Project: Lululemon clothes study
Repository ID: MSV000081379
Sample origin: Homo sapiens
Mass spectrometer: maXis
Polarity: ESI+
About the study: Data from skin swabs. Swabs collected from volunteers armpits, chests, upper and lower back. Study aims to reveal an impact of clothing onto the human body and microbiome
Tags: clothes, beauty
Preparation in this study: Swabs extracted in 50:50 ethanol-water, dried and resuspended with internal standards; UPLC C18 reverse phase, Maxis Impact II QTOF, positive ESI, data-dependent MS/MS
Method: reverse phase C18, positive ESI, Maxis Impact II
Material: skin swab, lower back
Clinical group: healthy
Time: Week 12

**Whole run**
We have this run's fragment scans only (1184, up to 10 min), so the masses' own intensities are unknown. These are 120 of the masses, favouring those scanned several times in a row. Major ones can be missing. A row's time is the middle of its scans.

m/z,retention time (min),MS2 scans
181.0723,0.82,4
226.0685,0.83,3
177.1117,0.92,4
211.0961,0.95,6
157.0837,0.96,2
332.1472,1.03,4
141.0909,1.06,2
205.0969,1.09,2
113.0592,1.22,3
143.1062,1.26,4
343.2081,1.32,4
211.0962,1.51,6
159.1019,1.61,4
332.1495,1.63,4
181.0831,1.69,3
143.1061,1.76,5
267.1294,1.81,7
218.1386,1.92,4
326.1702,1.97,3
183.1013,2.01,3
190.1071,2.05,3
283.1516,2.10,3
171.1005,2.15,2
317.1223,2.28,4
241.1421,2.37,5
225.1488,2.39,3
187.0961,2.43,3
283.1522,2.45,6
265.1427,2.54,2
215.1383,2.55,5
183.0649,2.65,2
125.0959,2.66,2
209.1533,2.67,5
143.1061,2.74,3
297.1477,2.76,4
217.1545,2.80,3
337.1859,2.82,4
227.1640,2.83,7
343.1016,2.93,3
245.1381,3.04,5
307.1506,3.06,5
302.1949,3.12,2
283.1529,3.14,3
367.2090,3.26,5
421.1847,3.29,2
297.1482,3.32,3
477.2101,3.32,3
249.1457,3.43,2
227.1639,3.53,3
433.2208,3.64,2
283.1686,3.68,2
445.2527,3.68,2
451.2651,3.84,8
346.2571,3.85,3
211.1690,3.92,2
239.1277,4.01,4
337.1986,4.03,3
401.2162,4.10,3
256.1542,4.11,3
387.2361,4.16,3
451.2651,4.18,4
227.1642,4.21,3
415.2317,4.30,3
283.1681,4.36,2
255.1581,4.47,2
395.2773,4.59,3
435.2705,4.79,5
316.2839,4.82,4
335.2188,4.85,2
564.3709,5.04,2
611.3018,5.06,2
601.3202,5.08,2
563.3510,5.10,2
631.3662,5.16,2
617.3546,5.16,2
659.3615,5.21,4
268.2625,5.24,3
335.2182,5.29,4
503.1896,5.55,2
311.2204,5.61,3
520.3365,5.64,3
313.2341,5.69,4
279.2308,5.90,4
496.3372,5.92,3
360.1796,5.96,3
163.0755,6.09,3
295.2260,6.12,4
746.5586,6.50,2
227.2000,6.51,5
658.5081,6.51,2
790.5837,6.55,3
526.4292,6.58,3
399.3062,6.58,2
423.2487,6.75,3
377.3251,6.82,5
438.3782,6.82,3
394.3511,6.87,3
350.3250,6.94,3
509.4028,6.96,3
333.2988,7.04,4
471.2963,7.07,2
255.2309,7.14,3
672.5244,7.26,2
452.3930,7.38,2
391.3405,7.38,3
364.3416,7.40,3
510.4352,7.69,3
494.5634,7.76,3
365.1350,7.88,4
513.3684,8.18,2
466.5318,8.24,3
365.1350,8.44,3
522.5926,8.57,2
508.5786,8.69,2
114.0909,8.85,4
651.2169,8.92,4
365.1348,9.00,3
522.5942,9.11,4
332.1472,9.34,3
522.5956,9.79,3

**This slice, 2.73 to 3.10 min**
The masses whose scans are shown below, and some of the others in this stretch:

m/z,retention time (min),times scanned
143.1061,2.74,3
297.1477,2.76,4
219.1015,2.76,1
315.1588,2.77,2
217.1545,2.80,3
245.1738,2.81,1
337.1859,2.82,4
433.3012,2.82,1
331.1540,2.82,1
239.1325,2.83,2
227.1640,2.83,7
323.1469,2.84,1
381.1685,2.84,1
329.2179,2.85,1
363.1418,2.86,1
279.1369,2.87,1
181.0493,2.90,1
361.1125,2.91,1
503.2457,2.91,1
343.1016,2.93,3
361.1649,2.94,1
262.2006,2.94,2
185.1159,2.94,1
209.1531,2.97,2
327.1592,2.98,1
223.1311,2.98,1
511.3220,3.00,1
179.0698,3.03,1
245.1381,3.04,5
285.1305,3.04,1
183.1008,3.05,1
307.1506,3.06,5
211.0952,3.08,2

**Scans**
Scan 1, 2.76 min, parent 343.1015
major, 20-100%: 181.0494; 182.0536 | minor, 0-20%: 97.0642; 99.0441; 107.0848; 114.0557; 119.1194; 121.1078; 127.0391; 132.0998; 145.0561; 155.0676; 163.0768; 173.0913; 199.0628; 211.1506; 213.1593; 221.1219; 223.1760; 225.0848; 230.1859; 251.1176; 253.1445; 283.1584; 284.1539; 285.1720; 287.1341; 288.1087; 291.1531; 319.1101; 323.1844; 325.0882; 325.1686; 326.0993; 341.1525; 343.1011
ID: Best ion formula, uncertain: C15H19O9+. A better scan would help confirm this.

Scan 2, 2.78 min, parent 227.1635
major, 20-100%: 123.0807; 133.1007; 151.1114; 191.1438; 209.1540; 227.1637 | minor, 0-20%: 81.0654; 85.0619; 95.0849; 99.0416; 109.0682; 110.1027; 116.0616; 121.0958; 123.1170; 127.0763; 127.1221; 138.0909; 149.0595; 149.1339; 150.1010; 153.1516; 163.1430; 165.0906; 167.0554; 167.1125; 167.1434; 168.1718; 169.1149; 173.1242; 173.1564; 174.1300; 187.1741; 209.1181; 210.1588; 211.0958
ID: Ion formula C13H23O3+; adduct and structure open.

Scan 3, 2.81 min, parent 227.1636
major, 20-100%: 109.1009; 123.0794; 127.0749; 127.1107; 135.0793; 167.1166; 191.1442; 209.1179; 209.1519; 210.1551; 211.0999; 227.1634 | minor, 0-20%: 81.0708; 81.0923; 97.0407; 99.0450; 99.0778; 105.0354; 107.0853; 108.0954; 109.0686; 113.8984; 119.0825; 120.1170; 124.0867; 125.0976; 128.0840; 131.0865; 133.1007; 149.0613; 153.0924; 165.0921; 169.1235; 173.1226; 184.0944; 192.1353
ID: Best ion formula, uncertain: C13H23O3+. Estimated probability 0.90.
Fragment ions: 81.0708: C6H9+; 99.0450: C5H7O2+; 105.0354: C7H5O+; 107.0853: C8H11+; 109.1009: C8H13+; 123.0794: C8H11O+; 125.0976: C8H13O+; 127.0749: C7H11O2+; 127.1107: C8H15O+; 131.0865: C10H11+; 133.1007: C10H13+; 153.0924: C9H13O2+; 165.0921: C10H13O2+; 191.1442: C13H19O+; 209.1519: C13H21O2+; 227.1634: C13H23O3+ precursor

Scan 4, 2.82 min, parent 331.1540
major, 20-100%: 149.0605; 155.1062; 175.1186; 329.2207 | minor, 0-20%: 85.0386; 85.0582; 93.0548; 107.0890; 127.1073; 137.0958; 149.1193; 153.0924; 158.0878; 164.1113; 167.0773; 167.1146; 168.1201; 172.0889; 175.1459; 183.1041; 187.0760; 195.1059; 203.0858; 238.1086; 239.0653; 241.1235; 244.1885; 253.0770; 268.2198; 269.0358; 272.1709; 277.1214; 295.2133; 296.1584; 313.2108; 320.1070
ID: Ion formula C19H23O5+; adduct and structure open. A better scan would help confirm this. Some main peaks are unassigned, so the spectrum may be mixed.

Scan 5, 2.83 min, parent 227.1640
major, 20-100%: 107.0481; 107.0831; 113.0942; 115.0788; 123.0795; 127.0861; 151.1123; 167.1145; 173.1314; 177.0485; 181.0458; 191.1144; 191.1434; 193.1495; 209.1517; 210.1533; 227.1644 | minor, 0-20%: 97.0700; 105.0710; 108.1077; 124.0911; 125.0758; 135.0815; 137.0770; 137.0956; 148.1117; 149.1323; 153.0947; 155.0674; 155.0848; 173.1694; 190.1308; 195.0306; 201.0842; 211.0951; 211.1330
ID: Best ion formula, uncertain: C13H23O3+. Some main peaks are unassigned, so the spectrum may be mixed.

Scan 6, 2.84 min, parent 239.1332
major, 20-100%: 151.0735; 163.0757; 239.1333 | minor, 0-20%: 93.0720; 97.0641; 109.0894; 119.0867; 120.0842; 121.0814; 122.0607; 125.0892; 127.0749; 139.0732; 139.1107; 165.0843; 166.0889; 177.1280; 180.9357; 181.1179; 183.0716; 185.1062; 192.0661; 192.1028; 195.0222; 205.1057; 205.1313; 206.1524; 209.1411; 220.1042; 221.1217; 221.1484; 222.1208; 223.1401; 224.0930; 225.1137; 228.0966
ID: Neutral losses: H2O to 221.1217, C4H8 to 183.0716.

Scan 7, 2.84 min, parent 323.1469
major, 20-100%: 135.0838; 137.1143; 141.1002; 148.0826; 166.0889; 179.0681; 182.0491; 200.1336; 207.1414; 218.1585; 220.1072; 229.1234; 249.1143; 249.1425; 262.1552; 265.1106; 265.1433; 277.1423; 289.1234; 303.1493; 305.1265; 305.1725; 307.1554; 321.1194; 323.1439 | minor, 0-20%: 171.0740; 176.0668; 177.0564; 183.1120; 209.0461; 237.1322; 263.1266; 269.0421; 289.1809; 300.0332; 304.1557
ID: Best ion formula, uncertain: C15H24NaO6+. This spectrum alone may not be enough to confirm it. Some main peaks are unassigned, so the spectrum may be mixed.

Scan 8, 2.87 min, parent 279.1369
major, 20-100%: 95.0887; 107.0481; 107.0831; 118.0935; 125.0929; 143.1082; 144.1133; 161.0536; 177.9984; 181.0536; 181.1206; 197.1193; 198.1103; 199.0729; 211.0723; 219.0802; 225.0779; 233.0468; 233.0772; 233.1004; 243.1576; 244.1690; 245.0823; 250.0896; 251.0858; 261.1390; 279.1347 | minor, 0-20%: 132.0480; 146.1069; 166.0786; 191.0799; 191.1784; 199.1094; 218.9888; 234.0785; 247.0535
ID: Best ion formula, uncertain: C19H19O2+. Another ion of the same compound would help confirm this. Some main peaks are unassigned, so the spectrum may be mixed.

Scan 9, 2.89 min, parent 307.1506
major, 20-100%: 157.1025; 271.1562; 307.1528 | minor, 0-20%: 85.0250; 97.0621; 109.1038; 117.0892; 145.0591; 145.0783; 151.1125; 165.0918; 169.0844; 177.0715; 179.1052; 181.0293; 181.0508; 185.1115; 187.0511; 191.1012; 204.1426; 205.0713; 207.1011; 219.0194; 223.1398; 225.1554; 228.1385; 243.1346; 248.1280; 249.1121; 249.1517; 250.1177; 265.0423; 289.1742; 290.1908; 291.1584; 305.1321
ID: Best ion formula, uncertain: C15H24NaO5+. Another ion of the same compound would help confirm this.

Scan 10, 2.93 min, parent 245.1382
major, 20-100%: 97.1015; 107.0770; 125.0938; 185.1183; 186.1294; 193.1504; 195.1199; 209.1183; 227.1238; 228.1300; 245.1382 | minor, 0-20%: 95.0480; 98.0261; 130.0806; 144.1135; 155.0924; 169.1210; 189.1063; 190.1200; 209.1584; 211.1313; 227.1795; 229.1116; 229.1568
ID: Best ion formula, uncertain: C12H21O5+. A better scan would help confirm this.

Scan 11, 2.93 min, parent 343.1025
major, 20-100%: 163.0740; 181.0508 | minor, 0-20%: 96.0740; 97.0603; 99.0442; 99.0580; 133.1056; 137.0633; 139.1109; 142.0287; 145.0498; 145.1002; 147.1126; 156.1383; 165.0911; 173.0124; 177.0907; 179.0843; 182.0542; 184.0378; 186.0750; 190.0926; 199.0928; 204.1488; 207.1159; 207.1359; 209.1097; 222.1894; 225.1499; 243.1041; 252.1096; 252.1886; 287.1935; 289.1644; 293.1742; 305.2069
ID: Best ion formula, uncertain: C15H19O9+. A better scan would help confirm this. Estimated probability 0.84.
Fragment ions: 99.0442: C5H7O2+; 139.1109: C9H15O+; 145.0498: C6H9O4+; 145.1002: C11H13+; 163.0740: C10H11O2+; 165.0911: C10H13O2+; 177.0907: C11H13O2+; 179.0843: C14H11+; 181.0508: C9H9O4+

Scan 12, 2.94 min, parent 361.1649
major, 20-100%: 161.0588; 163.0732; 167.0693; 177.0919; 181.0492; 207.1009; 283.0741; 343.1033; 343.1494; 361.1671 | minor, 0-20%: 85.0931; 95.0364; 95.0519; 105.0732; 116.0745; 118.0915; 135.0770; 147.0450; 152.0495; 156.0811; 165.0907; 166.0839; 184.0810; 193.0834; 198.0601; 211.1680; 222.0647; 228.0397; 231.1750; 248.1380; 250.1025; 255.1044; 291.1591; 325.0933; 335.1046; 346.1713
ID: Best ion formula, uncertain: C20H25O6+.

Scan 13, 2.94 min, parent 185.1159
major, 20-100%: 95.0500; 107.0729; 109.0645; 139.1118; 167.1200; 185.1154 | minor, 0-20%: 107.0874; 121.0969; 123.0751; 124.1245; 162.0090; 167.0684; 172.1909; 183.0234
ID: Best ion formula, uncertain: C10H17O3+. A better scan would help confirm this.

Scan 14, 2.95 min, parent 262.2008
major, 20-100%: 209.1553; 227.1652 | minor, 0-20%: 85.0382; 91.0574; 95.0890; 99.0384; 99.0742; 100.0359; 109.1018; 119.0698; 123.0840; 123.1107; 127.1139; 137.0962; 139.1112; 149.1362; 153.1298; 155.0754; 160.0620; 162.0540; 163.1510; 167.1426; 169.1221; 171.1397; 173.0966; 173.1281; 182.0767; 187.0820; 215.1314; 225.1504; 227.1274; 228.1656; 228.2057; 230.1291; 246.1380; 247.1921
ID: Best ion formula, uncertain: C13H28NO4+. Estimated probability 0.57.
Fragment ions: 109.1018: C8H13+; 119.0698: C5H11O3+; 137.0962: C9H13O+; 139.1112: C9H15O+; 167.1426: C11H19O+; 169.1221: C10H17O2+; 171.1397: C10H19O2+; 209.1553: C13H21O2+; 227.1652: C13H23O3+

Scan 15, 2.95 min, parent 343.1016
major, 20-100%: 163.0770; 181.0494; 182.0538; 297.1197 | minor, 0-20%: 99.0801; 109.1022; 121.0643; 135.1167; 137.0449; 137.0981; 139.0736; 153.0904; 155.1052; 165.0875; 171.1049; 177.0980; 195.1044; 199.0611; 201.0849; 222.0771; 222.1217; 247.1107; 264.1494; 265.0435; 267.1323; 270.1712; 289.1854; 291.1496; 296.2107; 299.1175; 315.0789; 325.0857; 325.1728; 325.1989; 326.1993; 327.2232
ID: Best ion formula, uncertain: C15H19O9+. A better scan would help confirm this.

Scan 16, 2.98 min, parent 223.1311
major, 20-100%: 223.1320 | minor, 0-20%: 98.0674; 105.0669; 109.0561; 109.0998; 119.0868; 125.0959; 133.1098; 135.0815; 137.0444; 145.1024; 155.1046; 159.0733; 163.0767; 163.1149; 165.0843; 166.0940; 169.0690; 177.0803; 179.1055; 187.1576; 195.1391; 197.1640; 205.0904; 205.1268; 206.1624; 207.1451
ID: Best ion formula, uncertain: C13H19O3+. This spectrum alone may not be enough to confirm it.

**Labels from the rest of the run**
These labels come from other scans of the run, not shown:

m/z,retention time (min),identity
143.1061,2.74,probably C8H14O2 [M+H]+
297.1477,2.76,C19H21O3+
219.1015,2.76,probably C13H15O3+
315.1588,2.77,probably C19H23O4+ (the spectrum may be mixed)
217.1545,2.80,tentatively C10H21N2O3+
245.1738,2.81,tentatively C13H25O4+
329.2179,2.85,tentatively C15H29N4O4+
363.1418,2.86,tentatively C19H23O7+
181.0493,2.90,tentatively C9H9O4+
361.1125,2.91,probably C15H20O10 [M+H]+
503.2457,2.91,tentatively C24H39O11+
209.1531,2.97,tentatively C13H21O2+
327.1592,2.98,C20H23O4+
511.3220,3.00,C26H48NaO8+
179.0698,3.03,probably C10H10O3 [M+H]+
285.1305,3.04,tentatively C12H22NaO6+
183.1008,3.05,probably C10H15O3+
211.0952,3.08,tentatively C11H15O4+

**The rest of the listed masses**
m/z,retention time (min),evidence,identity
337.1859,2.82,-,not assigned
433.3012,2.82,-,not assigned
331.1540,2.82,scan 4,probably C19H23O5+ (the spectrum may be mixed)
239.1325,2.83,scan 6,not assigned
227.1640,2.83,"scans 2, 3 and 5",probably C13H23O3+
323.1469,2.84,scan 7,tentatively C15H24NaO6+ (the spectrum may be mixed)
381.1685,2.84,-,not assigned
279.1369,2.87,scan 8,tentatively C19H19O2+ (the spectrum may be mixed)
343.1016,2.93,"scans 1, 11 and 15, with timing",probably [M+H-H2O]+ of the molecule that gives 361.1125 (C15H20O10)
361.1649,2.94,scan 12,tentatively C20H25O6+
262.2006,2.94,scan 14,tentatively C13H28NO4+
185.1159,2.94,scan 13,tentatively C10H17O3+
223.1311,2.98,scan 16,tentatively C13H19O3+
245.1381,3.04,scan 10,tentatively C12H21O5+
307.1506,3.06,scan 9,tentatively C15H24NaO5+

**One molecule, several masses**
- At 2.91 min, 2 masses probably come from one molecule, C15H20O10: 361.1125 [M+H]+ and 343.1016 [M+H-H2O]+.